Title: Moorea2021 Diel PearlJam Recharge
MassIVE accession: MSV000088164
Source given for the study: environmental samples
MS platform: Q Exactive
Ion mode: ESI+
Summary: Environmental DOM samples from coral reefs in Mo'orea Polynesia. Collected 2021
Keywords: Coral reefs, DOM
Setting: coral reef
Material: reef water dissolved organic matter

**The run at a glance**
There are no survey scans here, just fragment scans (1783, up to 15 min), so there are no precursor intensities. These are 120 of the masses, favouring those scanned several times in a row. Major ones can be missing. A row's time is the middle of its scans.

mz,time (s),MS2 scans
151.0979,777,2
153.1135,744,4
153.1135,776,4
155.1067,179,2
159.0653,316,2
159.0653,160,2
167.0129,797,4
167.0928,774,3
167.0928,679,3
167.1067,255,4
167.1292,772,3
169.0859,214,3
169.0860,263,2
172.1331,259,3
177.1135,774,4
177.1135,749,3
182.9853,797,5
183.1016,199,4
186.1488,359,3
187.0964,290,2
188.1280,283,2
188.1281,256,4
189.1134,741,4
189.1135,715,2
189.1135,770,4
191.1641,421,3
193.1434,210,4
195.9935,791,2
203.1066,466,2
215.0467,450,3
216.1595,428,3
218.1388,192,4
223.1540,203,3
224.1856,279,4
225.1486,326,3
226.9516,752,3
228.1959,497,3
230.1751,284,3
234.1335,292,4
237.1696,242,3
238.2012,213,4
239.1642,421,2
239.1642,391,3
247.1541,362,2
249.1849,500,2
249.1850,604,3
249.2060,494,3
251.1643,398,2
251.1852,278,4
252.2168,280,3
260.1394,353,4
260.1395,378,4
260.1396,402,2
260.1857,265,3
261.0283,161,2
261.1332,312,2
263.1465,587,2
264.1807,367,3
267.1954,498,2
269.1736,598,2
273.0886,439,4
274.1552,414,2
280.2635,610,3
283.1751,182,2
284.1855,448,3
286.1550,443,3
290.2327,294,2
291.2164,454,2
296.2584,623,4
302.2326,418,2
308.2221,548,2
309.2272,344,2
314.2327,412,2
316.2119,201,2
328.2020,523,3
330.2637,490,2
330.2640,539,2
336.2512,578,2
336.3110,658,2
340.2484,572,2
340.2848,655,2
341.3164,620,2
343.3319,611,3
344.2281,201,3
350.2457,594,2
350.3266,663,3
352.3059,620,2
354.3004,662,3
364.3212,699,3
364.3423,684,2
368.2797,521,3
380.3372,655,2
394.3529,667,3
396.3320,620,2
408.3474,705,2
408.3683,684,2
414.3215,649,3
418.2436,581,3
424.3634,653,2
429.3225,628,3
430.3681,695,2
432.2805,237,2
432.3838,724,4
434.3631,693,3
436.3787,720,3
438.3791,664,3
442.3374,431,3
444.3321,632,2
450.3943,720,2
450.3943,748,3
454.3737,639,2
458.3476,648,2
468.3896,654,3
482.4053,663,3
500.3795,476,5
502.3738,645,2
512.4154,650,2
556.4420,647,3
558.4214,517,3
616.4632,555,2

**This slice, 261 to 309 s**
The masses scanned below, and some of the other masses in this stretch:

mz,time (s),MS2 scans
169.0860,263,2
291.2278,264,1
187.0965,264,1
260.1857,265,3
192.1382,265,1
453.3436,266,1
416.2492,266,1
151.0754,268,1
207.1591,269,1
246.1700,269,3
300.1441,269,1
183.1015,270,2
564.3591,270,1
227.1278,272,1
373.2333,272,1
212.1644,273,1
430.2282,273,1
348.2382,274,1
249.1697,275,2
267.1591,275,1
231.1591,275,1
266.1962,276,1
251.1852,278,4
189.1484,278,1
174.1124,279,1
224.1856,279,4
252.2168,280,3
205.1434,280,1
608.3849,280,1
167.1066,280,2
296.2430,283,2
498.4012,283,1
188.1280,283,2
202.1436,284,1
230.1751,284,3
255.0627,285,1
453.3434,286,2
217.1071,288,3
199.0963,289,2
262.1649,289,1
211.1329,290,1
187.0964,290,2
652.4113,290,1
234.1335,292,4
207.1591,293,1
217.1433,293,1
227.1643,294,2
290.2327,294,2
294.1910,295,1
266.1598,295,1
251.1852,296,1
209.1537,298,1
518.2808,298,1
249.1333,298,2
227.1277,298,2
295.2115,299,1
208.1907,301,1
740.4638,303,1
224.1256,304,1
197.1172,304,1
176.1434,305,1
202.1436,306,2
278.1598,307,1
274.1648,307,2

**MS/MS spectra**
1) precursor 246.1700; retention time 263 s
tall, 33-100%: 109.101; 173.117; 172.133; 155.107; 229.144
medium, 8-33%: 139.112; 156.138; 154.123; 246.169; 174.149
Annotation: Ion formula C12H24NO4+; adduct and structure open.
Peaks: 246.169 C12H24NO4+ (precursor) | 229.144 C12H21O4+ (loss of NH3) | 174.149 C9H20NO2+ (loss of C3H4O2) | 173.117 C9H17O3+ (loss of C3H7NO) | 172.133 C9H18NO2+ (loss of C3H6O2) | 156.138 C9H18NO+ (loss of C3H6O3) | 155.107 C9H15O2+ (loss of C3H9NO2) | 154.123 C9H16NO+ (loss of C3H8O3) | 139.112 C9H15O+ | 109.101 C8H13+

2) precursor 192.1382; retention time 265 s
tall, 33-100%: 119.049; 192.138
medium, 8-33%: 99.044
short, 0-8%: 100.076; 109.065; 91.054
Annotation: Ion formula C12H18NO+; adduct and structure open. Class: Benzene and substituted derivatives.
Peaks: 192.138 C12H18NO+ (precursor) | 119.049 C8H7O+ (loss of C4H11N) | 100.076 C5H10NO+ (loss of C7H8)

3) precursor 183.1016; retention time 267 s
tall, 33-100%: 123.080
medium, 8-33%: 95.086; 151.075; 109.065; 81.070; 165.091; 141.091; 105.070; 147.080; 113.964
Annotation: Ion formula C10H15O3+; adduct and structure open.
Peaks: 165.091 C10H13O2+ (loss of H2O) | 151.075 C9H11O2+ (loss of CH4O) | 147.080 C10H11O+ (loss of 2 H2O) | 141.091 C8H13O2+ (loss of C2H2O) | 123.080 C8H11O+ (loss of C2H4O2) | 109.065 C7H9O+ (loss of C3H6O2) | 105.070 C8H9+ (loss of C2H6O3) | 95.086 C7H11+ (loss of C3H4O3) | 81.070 C6H9+

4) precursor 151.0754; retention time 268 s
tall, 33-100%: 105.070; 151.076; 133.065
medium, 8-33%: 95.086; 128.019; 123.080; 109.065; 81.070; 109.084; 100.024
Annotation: Ion formula C9H11O2+; adduct and structure open.
Peaks: 151.076 C9H11O2+ (precursor) | 133.065 C9H9O+ (loss of H2O) | 123.080 C8H11O+ (loss of CO) | 109.065 C7H9O+ (loss of C2H2O) | 105.070 C8H9+ (loss of CH2O2) | 95.086 C7H11+ (loss of C2O2) | 81.070 C6H9+ (loss of C3H2O2)

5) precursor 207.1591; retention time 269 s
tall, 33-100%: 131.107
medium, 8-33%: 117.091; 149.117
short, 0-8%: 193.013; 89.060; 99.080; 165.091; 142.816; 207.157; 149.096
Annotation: Ion C10H23O4+, likely [M+H]+ of C10H22O4; structure open. Class: Organooxygen compounds.
Peaks: 207.157 C10H23O4+ (precursor) | 149.117 C7H17O3+ (loss of C3H6O) | 131.107 C7H15O2+ (loss of C3H8O2) | 117.091 C6H13O2+ (loss of C4H10O2) | 99.080 C6H11O+ | 89.060 C4H9O2+

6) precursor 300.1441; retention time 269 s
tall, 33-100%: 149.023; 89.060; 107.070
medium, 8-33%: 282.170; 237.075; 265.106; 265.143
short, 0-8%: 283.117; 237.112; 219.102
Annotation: Ion C14H22NO6+, likely [M+NH4]+ of C14H18O6; structure open.
Peaks: 283.117 C14H19O6+ (loss of NH3) | 265.106 C14H17O5+ (loss of H2O + NH3) | 237.112 C13H17O4+ (loss of CH5NO2) | 237.075 C12H13O5+ | 219.102 C13H15O3+ | 149.023 C8H5O3+ | 107.070 C4H11O3+ | 89.060 C4H9O2+

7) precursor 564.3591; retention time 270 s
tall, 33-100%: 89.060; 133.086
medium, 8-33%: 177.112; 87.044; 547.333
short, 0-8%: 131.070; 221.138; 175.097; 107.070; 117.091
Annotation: C24H50O13, seen as [M+NH4]+. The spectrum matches dodecaethylene glycol, OCCOCCOCCOCCOCCOCCOCCOCCOCCOCCOCCOCCO (MSI level 2). Compound class: Organooxygen compounds.
Peaks: 547.333 C24H51O13+ (loss of NH3) | 221.138 C10H21O5+ (piece *CCOCCOCCOCCOCCO) | 177.112 C8H17O4+ (piece *CCOCCOCCOCCO) | 175.097 C8H15O4+ | 133.086 C6H13O3+ (piece *CCOCCOCCO) | 131.070 C6H11O3+ | 117.091 C6H13O2+ | 89.060 C4H9O2+ (piece *CCOCCO) | 87.044 C4H7O2+

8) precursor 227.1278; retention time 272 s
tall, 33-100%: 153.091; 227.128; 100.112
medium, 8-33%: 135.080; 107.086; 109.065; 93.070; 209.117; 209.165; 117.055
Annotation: Ion C12H19O4+, likely [M+H]+ of C12H18O4; structure open.
Peaks: 227.128 C12H19O4+ (precursor) | 209.117 C12H17O3+ (loss of H2O) | 153.091 C9H13O2+ (loss of C3H6O2) | 135.080 C9H11O+ (loss of C3H8O3) | 117.055 C5H9O3+ | 109.065 C7H9O+ | 107.086 C8H11+ | 93.070 C7H9+

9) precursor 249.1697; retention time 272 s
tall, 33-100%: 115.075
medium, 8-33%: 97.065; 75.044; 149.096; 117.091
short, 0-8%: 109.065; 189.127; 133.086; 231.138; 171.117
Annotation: Ion C12H25O5+, likely [M+H]+ of C12H24O5; structure open.
Peaks: 149.096 C10H13O+ | 133.086 C6H13O3+ | 117.091 C6H13O2+ | 115.075 C6H11O2+ | 109.065 C7H9O+ | 97.065 C6H9O+ | 75.044 C3H7O2+

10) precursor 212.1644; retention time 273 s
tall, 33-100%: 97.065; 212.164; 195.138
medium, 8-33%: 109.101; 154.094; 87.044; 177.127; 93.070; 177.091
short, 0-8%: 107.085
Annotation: Ion formula C12H22NO2+; adduct and structure open.
Peaks: 212.164 C12H22NO2+ (precursor) | 195.138 C12H19O2+ (loss of NH3) | 177.127 C12H17O+ (loss of H2O + NH3) | 109.101 C8H13+ | 107.085 C8H11+ | 97.065 C6H9O+ | 93.070 C7H9+ | 87.044 C4H7O2+

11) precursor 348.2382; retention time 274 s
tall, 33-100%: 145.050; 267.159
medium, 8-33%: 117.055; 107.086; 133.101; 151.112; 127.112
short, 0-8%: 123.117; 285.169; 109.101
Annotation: Ion C17H34NO6+, likely [M+NH4]+ of C17H30O6; structure open.
Peaks: 285.169 C15H25O5+ | 267.159 C15H23O4+ | 151.112 C10H15O+ | 145.050 C6H9O4+ | 133.101 C10H13+ | 127.112 C8H15O+ | 123.117 C9H15+ | 117.055 C5H9O3+ | 109.101 C8H13+ | 107.086 C8H11+

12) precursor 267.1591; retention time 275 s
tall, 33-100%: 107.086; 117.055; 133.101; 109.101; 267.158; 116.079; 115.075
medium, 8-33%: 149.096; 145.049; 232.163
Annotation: Ion formula C15H23O4+; adduct and structure open.
Peaks: 267.158 C15H23O4+ (precursor) | 149.096 C10H13O+ | 145.049 C6H9O4+ | 133.101 C10H13+ | 117.055 C5H9O3+ | 115.075 C6H11O2+ | 109.101 C8H13+ | 107.086 C8H11+

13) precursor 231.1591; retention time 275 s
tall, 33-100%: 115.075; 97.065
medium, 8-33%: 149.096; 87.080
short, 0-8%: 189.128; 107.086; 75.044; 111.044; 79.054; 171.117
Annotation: Elutes with scan 9, and together they fit one molecule, C12H24O5, as [M+H]+ there and [M+H-H2O]+ here. That would make the ion C12H23O4+.
Peaks: 149.096 C10H13O+ | 115.075 C6H11O2+ | 111.044 C6H7O2+ | 107.086 C8H11+ | 97.065 C6H9O+ | 87.080 C5H11O+ | 79.054 C6H7+ | 75.044 C3H7O2+

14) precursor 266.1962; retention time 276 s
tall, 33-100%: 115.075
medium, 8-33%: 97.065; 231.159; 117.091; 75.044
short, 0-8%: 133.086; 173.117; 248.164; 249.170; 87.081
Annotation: Comes out with scan 9, and together they fit one molecule, C12H24O5, as [M+H]+ there and [M+NH4]+ here. So this ion is probably C12H28NO5+.
Peaks: 249.170 C12H25O5+ (loss of NH3) | 231.159 C12H23O4+ (loss of H2O + NH3) | 173.117 C9H17O3+ | 133.086 C6H13O3+ | 117.091 C6H13O2+ | 115.075 C6H11O2+ | 97.065 C6H9O+ | 75.044 C3H7O2+

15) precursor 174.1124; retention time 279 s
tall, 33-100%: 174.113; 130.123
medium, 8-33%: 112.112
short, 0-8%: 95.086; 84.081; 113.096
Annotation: Ion formula C8H16NO3+; adduct and structure open. May be an in-source fragment.
Peaks: 174.113 C8H16NO3+ (precursor) | 130.123 C7H16NO+ (loss of CO2) | 112.112 C7H14N+ (loss of CH2O3) | 95.086 C7H11+ (loss of CH5NO3) | 84.081 C5H10N+ (loss of C3H6O3)

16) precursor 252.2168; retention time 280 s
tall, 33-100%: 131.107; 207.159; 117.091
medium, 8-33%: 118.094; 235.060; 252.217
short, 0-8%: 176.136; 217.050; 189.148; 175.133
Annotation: Ion C12H30NO4+, likely [M+NH4]+ of C12H26O4; structure open. Class: Organooxygen compounds.
Peaks: 252.217 C12H30NO4+ (precursor) | 207.159 C10H23O4+ (loss of C2H7N) | 189.148 C10H21O3+ | 175.133 C9H19O3+ | 131.107 C7H15O2+ | 117.091 C6H13O2+

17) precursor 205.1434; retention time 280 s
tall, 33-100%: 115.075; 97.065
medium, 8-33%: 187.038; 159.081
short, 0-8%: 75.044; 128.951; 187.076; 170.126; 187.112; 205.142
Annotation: Ion C10H21O4+, likely [M+H]+ of C10H20O4; structure open.
Peaks: 205.142 C10H21O4+ (precursor) | 115.075 C6H11O2+ (loss of C4H10O2) | 97.065 C6H9O+ | 75.044 C3H7O2+

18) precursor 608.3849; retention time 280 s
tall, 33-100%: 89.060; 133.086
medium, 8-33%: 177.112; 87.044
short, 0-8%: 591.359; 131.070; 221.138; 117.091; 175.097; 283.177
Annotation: Tentative: HO-PEG13-OH (C26H54O14, [M+NH4]+), OCCOCCOCCOCCOCCOCCOCCOCCOCCOCCOCCOCCOCCO, or a close isomer.
Peaks: 221.138 C10H21O5+ | 177.112 C8H17O4+ | 133.086 C6H13O3+ | 117.091 C6H13O2+ | 89.060 C4H9O2+ | 87.044 C4H7O2+

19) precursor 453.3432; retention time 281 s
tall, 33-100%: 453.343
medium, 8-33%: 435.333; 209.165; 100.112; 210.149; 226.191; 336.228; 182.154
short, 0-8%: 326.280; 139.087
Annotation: Ion formula C24H45N4O4+; adduct and structure open. Class: Lactams.
Peaks: 453.343 C24H45N4O4+ (precursor) | 435.333 C24H43N4O3+ (loss of H2O) | 336.228 C18H30N3O3+ | 326.280 C18H36N3O2+ | 226.191 C12H24N3O+ | 210.149 C12H20NO2+ | 209.165 C12H21N2O+ | 182.154 C11H20NO+ | 139.087 C7H11N2O+ | 100.112 C6H14N+

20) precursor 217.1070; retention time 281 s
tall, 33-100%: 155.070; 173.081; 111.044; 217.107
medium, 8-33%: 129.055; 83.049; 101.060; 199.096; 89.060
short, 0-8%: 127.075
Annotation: Ion formula C10H17O5+; adduct and structure open.
Peaks: 217.107 C10H17O5+ (precursor) | 199.096 C10H15O4+ (loss of H2O) | 173.081 C8H13O4+ (loss of C2H4O) | 155.070 C8H11O3+ (loss of C2H6O2) | 129.055 C6H9O3+ (loss of C4H8O2) | 127.075 C7H11O2+ (loss of C3H6O3) | 111.044 C6H7O2+ | 101.060 C5H9O2+ | 89.060 C4H9O2+ | 83.049 C5H7O+

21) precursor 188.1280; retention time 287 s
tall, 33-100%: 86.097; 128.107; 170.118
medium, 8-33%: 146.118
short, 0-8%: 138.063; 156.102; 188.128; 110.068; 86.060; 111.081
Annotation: Ion C9H18NO3+, likely [M+H]+ of C9H17NO3; structure open. Class: Carboxylic acids and derivatives.
Peaks: 188.128 C9H18NO3+ (precursor) | 170.118 C9H16NO2+ (loss of H2O) | 156.102 C8H14NO2+ (loss of CH4O) | 146.118 C7H16NO2+ (loss of C2H2O) | 128.107 C7H14NO+ (loss of C2H4O2) | 86.097 C5H12N+

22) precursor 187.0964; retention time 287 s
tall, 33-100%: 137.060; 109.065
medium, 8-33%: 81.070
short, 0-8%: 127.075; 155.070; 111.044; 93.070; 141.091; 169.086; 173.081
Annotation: Ion formula C9H15O4+; adduct and structure open.
Peaks: 155.070 C8H11O3+ (loss of CH4O) | 137.060 C8H9O2+ | 127.075 C7H11O2+ (loss of C2H4O2) | 109.065 C7H9O+ (loss of C2H6O3) | 81.070 C6H9+

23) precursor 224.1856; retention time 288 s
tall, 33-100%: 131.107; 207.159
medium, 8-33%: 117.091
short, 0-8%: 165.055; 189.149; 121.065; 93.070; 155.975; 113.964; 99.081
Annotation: Ion C10H26NO4+, likely [M+NH4]+ of C10H22O4; structure open. Class: Organooxygen compounds.
Peaks: 207.159 C10H23O4+ (loss of NH3) | 131.107 C7H15O2+ | 117.091 C6H13O2+
Candidates for C10H22O4 [M+NH4]+, with the chance of each: COCC(C)OCC(C)OCC(C)O: 0.08 | 3-[3-(3-methoxypropoxy)propoxy]propan-1-ol, COCCCOCCCOCCCO: 0.07 | 1-[1-(2-methoxypropoxy)propan-2-yloxy]propan-2-ol, COC(C)COCC(C)OCC(C)O: 0.07 | 1-[2-(2-methoxypropoxy)propoxy]propan-2-ol, COC(C)COC(C)COCC(C)O: 0.03 | none of these: 0.75

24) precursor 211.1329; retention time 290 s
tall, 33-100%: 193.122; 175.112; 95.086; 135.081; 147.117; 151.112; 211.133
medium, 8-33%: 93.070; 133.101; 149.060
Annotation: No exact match. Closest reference: Methyl jasmonate, CCC=CCC1C(=O)CCC1CC(=O)OC ([M+H]+ 225.1485), shifted by -14.0157 (-CH2). (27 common, 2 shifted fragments) Ion C12H19O3+, neutral C12H18O3. The link is tentative.
Peaks: 211.133 C12H19O3+ (precursor) | 193.122 C12H17O2+ (loss of H2O) | 175.112 C12H15O+ (loss of 2 H2O) | 151.112 C10H15O+ (loss of C2H4O2) | 147.117 C11H15+ (loss of CH2O2 + H2O) | 135.081 C9H11O+ (loss of C3H8O2) | 133.101 C10H13+ (loss of C2H6O3) | 95.086 C7H11+ | 93.070 C7H9+

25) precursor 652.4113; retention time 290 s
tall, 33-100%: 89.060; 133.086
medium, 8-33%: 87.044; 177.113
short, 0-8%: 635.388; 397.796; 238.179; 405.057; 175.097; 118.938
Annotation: [M+NH4]+ of C28H58O15. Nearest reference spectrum HO-PEG14-OH, OCCOCCOCCOCCOCCOCCOCCOCCOCCOCCOCCOCCOCCOCCO; the fit is partial, so an isomer is as likely.
Peaks: 177.113 C8H17O4+ | 175.097 C8H15O4+ | 133.086 C6H13O3+ | 89.060 C4H9O2+ | 87.044 C4H7O2+

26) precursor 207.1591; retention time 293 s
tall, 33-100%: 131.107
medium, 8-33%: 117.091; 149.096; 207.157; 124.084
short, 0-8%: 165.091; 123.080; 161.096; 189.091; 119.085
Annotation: Ion C10H23O4+, likely [M+H]+ of C10H22O4; structure open. Class: Organooxygen compounds.
Peaks: 207.157 C10H23O4+ (precursor) | 131.107 C7H15O2+ (loss of C3H8O2) | 123.080 C8H11O+ | 119.085 C9H11+ | 117.091 C6H13O2+ (loss of C4H10O2)
Candidates for C10H22O4 [M+H]+, with the chance of each: COCC(C)OCC(C)OCC(C)O: 0.16 | 3-[3-(3-methoxypropoxy)propoxy]propan-1-ol, COCCCOCCCOCCCO: 0.04 | none of these: 0.80

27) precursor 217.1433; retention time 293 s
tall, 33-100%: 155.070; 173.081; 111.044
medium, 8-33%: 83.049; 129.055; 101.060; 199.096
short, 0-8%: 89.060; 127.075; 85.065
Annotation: Ion C11H21O4+, likely [M+H]+ of C11H20O4; structure open.
Peaks: 173.081 C8H13O4+ (loss of C3H8) | 155.070 C8H11O3+ | 129.055 C6H9O3+ (loss of C5H12O) | 127.075 C7H11O2+ (loss of C4H10O2) | 111.044 C6H7O2+ | 101.060 C5H9O2+ | 89.060 C4H9O2+ | 83.049 C5H7O+

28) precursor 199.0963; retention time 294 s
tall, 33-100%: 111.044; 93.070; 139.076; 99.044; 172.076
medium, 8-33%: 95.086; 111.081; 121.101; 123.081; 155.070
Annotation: Ion formula C10H15O4+; adduct and structure open.
Peaks: 155.070 C8H11O3+ (loss of C2H4O) | 139.076 C8H11O2+ (loss of C2H4O2) | 123.081 C8H11O+ (loss of C2H4O3) | 121.101 C9H13+ (loss of CH2O4) | 111.081 C7H11O+ (loss of C3H4O3) | 111.044 C6H7O2+ (loss of C4H8O2) | 99.044 C5H7O2+ | 95.086 C7H11+ | 93.070 C7H9+

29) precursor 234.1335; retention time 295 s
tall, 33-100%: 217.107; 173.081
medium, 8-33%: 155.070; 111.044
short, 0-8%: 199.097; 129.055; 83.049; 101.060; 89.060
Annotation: Ion formula C10H20NO5+; adduct and structure open.
Peaks: 217.107 C10H17O5+ (loss of NH3) | 199.097 C10H15O4+ (loss of H2O + NH3) | 173.081 C8H13O4+ (loss of C2H7NO) | 155.070 C8H11O3+ | 129.055 C6H9O3+ | 111.044 C6H7O2+

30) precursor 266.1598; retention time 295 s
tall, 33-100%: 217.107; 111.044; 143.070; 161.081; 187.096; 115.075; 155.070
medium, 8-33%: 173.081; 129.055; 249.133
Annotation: Ion C11H24NO6+, likely [M+NH4]+ of C11H20O6; structure open.
Peaks: 249.133 C11H21O6+ (loss of NH3) | 217.107 C10H17O5+ | 187.096 C9H15O4+ | 173.081 C8H13O4+ | 161.081 C7H13O4+ | 155.070 C8H11O3+ | 143.070 C7H11O3+ | 129.055 C6H9O3+ | 115.075 C6H11O2+ | 111.044 C6H7O2+
Candidates for C11H20O6 [M+NH4]+, with the chance of each: 6-O-[2-(2-hydroxyethoxy)ethyl] 1-O-methyl hexanedioate, COC(=O)CCCCC(=O)OCCOCCO (in silico): 0.15 | O=C(O)CCCCCC(=O)OCCOCCO (in silico): 0.03 | none of these: 0.82

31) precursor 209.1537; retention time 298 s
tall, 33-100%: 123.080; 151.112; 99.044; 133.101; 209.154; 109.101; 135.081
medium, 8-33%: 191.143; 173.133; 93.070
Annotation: Ion formula C13H21O2+; adduct and structure open.
Peaks: 209.154 C13H21O2+ (precursor) | 191.143 C13H19O+ (loss of H2O) | 173.133 C13H17+ (loss of 2 H2O) | 151.112 C10H15O+ (loss of C3H6O) | 135.081 C9H11O+ (loss of C4H10O) | 133.101 C10H13+ (loss of C3H8O2) | 123.080 C8H11O+ (loss of C5H10O) | 109.101 C8H13+ | 99.044 C5H7O2+ | 93.070 C7H9+

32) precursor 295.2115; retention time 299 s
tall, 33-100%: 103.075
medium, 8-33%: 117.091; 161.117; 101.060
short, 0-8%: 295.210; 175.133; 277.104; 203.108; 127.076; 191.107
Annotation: Ion C14H31O6+, likely [M+H]+ of C14H30O6; structure open. Class: Organooxygen compounds.
Peaks: 295.210 C14H31O6+ (precursor) | 175.133 C9H19O3+ | 161.117 C8H17O3+ | 117.091 C6H13O2+ | 103.075 C5H11O2+ | 101.060 C5H9O2+
Candidates for C14H30O6 [M+H]+, with the chance of each: CC(O)COC(C)COC(C)COC(C)COCCO (in silico): 0.14 | CC(O)COCC(C)OCCOC(C)COCC(C)O: 0.03 | none of these: 0.83

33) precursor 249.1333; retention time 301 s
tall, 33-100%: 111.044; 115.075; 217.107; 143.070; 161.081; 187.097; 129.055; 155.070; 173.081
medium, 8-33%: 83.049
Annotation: Elutes with scan 30, and together they fit one molecule, C11H20O6, as [M+NH4]+ there and [M+H]+ here. So this ion is probably C11H21O6+.
Peaks: 217.107 C10H17O5+ (loss of CH4O) | 187.097 C9H15O4+ (loss of C2H6O2) | 173.081 C8H13O4+ (loss of C3H8O2) | 161.081 C7H13O4+ (loss of C4H8O2) | 155.070 C8H11O3+ | 143.070 C7H11O3+ | 129.055 C6H9O3+ | 115.075 C6H11O2+ | 111.044 C6H7O2+ | 83.049 C5H7O+
Candidates for C11H20O6 [M+H]+, with the chance of each: 6-O-[2-(2-hydroxyethoxy)ethyl] 1-O-methyl hexanedioate, COC(=O)CCCCC(=O)OCCOCCO (in silico): 0.13 | O=C(O)CCCCCC(=O)OCCOCCO (in silico): 0.04 | none of these: 0.83

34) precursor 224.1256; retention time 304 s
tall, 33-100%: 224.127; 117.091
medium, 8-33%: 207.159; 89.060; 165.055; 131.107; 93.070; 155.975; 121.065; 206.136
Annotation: Tentatively 10-amino-10-oxodecanoic acid, NC(=O)CCCCCCCCC(=O)O (C10H19NO3, [M+Na]+). Class: Fatty Acyls. Another ion of the same compound would help confirm this.
Peaks: 224.127 C10H19NNaO3+ (precursor) | 131.107 C7H15O2+ (loss of C3H4NNaO) | 121.065 C8H9O+ | 117.091 C6H13O2+ | 93.070 C7H9+ | 89.060 C4H9O2+

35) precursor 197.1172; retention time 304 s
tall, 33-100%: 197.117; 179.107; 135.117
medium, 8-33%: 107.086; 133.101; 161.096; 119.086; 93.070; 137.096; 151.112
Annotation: [M+H]+, C11H16O3, CC1(C)CC(O)CC2(C)OC(=O)C=C12, Loliolide [level 2]. (Organoheterocyclic compounds > Benzofurans).
Peaks: 197.117 C11H17O3+ (precursor) | 179.107 C11H15O2+ (loss of H2O) | 161.096 C11H13O+ (loss of 2 H2O) | 151.112 C10H15O+ (loss of CH2O2) | 137.096 C9H13O+ (loss of C2H4O2) | 135.117 C10H15+ (loss of CH2O3) | 133.101 C10H13+ (loss of CH2O2 + H2O) | 119.086 C9H11+ (loss of C2H6O3) | 107.086 C8H11+ (loss of C3H6O3) | 93.070 C7H9+

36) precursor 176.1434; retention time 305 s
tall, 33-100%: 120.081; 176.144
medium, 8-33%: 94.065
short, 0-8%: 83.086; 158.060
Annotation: Ion formula C12H18N+; adduct and structure open.
Peaks: 176.144 C12H18N+ (precursor) | 120.081 C8H10N+ (loss of C4H8) | 94.065 C6H8N+ (loss of C6H10) | 83.086 C6H11+ (loss of C6H7N)

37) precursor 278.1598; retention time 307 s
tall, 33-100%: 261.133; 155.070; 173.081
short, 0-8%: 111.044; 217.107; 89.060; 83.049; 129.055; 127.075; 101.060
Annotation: Ion formula C12H24NO6+; adduct and structure open.
Peaks: 261.133 C12H21O6+ (loss of NH3) | 217.107 C10H17O5+ (loss of C2H7NO) | 173.081 C8H13O4+ | 111.044 C6H7O2+

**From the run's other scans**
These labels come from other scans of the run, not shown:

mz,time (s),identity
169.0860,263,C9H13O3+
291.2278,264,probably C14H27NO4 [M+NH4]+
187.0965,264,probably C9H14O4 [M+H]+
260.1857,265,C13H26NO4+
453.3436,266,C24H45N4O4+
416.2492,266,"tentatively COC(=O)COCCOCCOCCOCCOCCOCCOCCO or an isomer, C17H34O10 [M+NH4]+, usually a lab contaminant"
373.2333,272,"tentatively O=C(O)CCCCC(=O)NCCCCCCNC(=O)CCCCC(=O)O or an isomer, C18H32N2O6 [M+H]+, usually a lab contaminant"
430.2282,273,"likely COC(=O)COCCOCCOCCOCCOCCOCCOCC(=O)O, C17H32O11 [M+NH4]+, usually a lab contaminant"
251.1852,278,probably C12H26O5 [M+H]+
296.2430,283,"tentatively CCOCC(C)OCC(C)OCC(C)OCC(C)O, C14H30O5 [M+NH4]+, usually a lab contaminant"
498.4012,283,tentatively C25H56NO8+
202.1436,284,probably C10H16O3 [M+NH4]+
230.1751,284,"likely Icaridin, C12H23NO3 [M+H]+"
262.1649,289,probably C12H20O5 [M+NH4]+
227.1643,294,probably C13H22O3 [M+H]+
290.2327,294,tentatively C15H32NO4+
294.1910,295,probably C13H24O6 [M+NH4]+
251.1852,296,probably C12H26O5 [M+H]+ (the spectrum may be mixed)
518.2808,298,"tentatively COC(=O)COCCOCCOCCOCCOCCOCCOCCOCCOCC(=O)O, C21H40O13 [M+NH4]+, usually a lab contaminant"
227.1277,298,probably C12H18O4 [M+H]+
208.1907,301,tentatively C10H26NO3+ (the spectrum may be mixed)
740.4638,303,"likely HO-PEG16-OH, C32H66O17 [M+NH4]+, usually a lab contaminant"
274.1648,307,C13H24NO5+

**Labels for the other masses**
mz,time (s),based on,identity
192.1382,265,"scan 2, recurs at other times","C12H18NO+ (perhaps background, or a peak's tail)"
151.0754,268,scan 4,C9H11O2+
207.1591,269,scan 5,probably C10H22O4 [M+H]+
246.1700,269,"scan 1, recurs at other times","C12H24NO4+ (perhaps background, or a peak's tail)"
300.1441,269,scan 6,probably C14H18O6 [M+NH4]+
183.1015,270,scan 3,C10H15O3+
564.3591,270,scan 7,"putatively dodecaethylene glycol, C24H50O13 [M+NH4]+, usually a lab contaminant"
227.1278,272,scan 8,probably C12H18O4 [M+H]+
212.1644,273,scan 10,C12H22NO2+
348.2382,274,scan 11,probably C17H30O6 [M+NH4]+
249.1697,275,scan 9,probably C12H24O5 [M+H]+
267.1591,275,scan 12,C15H23O4+
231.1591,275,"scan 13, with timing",probably [M+H-H2O]+ of the molecule that gives 249.1697 (C12H24O5)
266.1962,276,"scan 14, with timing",probably [M+NH4]+ of the molecule that gives 249.1697 (C12H24O5)
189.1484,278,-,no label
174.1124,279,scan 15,C8H16NO3+
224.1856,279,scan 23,probably C10H22O4 [M+NH4]+
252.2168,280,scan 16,probably C12H26O4 [M+NH4]+
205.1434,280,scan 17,probably C10H20O4 [M+H]+
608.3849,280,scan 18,"tentatively HO-PEG13-OH or an isomer, C26H54O14 [M+NH4]+, usually a lab contaminant"
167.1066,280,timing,probably [M+H-H2O]+ of the molecule that gives 202.1436 (C10H16O3)
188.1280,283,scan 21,probably C9H17NO3 [M+H]+
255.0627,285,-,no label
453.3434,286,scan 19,C24H45N4O4+
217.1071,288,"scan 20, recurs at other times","C10H17O5+ (perhaps background, or a peak's tail)"
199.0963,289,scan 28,C10H15O4+
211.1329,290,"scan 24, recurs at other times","probably C12H18O3 [M+H]+ (perhaps background, or a peak's tail)"
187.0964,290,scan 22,C9H15O4+
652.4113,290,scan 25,"tentatively HO-PEG14-OH or an isomer, C28H58O15 [M+NH4]+, usually a lab contaminant"
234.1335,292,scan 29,C10H20NO5+
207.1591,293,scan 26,probably C10H22O4 [M+H]+
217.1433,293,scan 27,probably C11H20O4 [M+H]+
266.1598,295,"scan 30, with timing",probably [M+NH4]+ of the molecule that gives 249.1333 (C11H20O6)
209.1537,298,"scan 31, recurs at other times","C13H21O2+ (perhaps background, or a peak's tail)"
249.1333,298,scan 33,probably C11H20O6 [M+H]+
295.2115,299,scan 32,probably C14H30O6 [M+H]+
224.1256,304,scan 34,"tentatively 10-amino-10-oxodecanoic acid, C10H19NO3 [M+Na]+"
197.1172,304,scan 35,"putatively Loliolide, C11H16O3 [M+H]+"
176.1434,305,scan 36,C12H18N+
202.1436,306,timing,probably [M+H]+ of the molecule that gives 224.1256 (tentatively 10-amino-10-oxodecanoic acid)
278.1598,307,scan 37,C12H24NO6+

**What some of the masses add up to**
- At 275 s, 3 masses probably come from one molecule, C12H24O5: 249.1697 [M+H]+, 266.1962 [M+NH4]+ and 231.1591 [M+H-H2O]+.
- At 284 s, 2 masses probably come from one molecule, C10H16O3: 202.1436 [M+NH4]+ and 167.1066 [M+H-H2O]+.
- At 298 s, 2 masses probably come from one molecule, C11H20O6: 249.1333 [M+H]+ and 266.1598 [M+NH4]+.
- At 304 s, 2 masses probably come from one molecule, tentatively 10-amino-10-oxodecanoic acid (C10H19NO3): 224.1256 [M+Na]+ and 202.1436 [M+H]+.